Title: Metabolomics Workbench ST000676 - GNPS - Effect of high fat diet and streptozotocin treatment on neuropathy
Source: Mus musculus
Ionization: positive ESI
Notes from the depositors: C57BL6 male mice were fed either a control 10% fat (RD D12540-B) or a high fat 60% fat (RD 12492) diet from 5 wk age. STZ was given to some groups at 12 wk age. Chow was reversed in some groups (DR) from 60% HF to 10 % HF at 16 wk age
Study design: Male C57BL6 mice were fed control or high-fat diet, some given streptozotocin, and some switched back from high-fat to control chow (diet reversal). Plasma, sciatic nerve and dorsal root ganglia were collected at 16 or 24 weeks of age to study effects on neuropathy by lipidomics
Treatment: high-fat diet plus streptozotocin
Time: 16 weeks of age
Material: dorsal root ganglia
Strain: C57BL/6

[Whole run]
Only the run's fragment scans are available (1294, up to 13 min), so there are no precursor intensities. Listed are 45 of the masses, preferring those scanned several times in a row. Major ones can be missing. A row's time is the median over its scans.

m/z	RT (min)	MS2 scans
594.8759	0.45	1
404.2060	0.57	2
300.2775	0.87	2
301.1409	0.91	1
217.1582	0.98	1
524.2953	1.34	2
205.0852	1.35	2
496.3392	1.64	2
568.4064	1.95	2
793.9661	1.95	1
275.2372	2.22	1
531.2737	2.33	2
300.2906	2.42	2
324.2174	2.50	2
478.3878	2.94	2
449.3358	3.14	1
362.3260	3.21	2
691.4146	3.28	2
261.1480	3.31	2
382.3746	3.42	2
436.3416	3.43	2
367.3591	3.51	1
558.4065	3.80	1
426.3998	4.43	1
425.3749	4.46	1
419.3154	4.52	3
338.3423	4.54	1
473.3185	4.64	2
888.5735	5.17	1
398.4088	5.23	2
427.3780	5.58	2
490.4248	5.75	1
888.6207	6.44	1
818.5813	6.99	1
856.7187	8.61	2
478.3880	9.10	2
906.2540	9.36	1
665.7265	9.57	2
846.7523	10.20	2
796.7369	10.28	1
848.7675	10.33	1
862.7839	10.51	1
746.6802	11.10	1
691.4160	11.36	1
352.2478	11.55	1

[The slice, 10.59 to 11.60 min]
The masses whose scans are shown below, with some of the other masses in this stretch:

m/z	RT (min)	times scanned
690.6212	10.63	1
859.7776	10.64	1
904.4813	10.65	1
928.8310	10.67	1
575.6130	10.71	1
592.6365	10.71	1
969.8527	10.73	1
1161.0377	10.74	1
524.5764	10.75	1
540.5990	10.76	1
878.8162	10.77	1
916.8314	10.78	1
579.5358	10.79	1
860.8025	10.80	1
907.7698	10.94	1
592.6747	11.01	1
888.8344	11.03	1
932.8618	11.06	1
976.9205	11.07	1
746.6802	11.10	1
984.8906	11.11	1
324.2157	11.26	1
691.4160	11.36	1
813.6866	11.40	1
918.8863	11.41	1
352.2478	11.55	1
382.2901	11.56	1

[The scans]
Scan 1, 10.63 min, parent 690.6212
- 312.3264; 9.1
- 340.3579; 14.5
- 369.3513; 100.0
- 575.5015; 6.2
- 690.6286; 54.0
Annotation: The ion is C47H80NO2+. (p = 1.00)

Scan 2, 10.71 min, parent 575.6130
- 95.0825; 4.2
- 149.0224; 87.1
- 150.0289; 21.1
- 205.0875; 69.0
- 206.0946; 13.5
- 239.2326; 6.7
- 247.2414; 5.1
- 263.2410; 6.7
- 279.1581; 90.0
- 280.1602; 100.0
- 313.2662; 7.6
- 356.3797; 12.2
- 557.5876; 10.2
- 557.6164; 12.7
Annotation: Ion formula probably C40H79O+. This ion alone may not settle the call.

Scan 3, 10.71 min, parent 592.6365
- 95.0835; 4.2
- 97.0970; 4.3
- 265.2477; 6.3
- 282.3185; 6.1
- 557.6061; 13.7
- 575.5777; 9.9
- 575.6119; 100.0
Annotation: Precursor loses NH3 to 575.6119. Ion formula probably C40H82NO+. This scan alone may not settle the call. (p = 0.70)

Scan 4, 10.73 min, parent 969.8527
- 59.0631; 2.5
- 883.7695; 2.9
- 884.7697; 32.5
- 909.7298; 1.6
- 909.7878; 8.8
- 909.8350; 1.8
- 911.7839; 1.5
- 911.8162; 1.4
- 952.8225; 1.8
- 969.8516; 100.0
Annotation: Ion formula probably C61H113N2O6+. This ion alone may not settle the call. (p = 0.57)

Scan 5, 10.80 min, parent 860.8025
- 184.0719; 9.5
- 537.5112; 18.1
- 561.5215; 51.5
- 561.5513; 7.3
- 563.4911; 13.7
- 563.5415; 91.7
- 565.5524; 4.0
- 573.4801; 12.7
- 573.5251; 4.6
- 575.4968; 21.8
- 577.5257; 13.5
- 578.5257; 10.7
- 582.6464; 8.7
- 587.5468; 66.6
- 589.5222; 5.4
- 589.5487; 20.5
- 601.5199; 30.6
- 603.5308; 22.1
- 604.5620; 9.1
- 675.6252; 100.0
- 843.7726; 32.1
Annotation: The ion is C55H106NO5+. (p = 0.99)

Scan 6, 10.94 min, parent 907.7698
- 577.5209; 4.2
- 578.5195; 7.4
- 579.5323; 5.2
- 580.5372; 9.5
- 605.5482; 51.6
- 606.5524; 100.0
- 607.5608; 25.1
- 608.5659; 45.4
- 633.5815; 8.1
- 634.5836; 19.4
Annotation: Ion formula probably C57H104NaO6+.

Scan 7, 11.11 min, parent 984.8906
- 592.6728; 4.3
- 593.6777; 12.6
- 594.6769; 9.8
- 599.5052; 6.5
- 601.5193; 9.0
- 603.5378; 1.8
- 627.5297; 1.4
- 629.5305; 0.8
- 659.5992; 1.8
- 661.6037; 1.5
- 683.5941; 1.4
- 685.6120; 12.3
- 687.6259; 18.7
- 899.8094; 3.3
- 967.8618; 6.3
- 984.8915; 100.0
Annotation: The ion is C63H118NO6+. (p = 0.99)

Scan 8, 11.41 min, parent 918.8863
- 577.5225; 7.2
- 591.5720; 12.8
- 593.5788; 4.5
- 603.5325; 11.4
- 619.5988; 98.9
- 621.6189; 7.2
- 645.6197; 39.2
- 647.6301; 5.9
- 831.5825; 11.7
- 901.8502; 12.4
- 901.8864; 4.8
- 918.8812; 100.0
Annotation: C59H112O5, [M+NH4]+: TG O-56:2 or an isomer (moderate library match). Sum composition; the individual chains are not resolved.

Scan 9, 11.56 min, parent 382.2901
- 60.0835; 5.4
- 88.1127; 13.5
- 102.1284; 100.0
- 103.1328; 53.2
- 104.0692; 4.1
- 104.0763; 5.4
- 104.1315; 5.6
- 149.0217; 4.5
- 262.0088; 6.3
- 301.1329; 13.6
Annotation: Low-mass fragments fit 102.1284 C6H16N+, 88.1127 C5H14N+. No formula scored well. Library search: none.

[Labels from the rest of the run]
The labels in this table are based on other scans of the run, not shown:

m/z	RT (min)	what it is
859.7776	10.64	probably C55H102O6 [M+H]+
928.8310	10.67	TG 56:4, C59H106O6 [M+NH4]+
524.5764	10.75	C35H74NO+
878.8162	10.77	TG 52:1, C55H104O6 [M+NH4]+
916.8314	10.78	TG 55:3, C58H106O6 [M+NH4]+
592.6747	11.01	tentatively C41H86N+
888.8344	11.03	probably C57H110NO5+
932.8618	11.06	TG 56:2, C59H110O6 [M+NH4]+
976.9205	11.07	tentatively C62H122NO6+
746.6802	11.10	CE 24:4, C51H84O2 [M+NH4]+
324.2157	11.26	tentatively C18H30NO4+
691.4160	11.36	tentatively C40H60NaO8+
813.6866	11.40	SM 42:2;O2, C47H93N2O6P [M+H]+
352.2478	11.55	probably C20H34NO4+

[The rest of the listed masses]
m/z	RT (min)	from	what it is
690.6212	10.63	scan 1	C47H80NO2+
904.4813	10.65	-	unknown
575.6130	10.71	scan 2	tentatively C40H79O+
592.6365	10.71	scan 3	tentatively C40H82NO+
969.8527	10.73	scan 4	tentatively C61H113N2O6+
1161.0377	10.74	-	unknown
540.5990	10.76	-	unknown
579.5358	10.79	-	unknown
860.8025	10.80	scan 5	C55H106NO5+
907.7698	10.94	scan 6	tentatively C57H104NaO6+
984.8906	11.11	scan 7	C63H118NO6+
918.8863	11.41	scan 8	tentatively TG O-56:2 or an isomer, C59H112O5 [M+NH4]+
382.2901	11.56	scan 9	unknown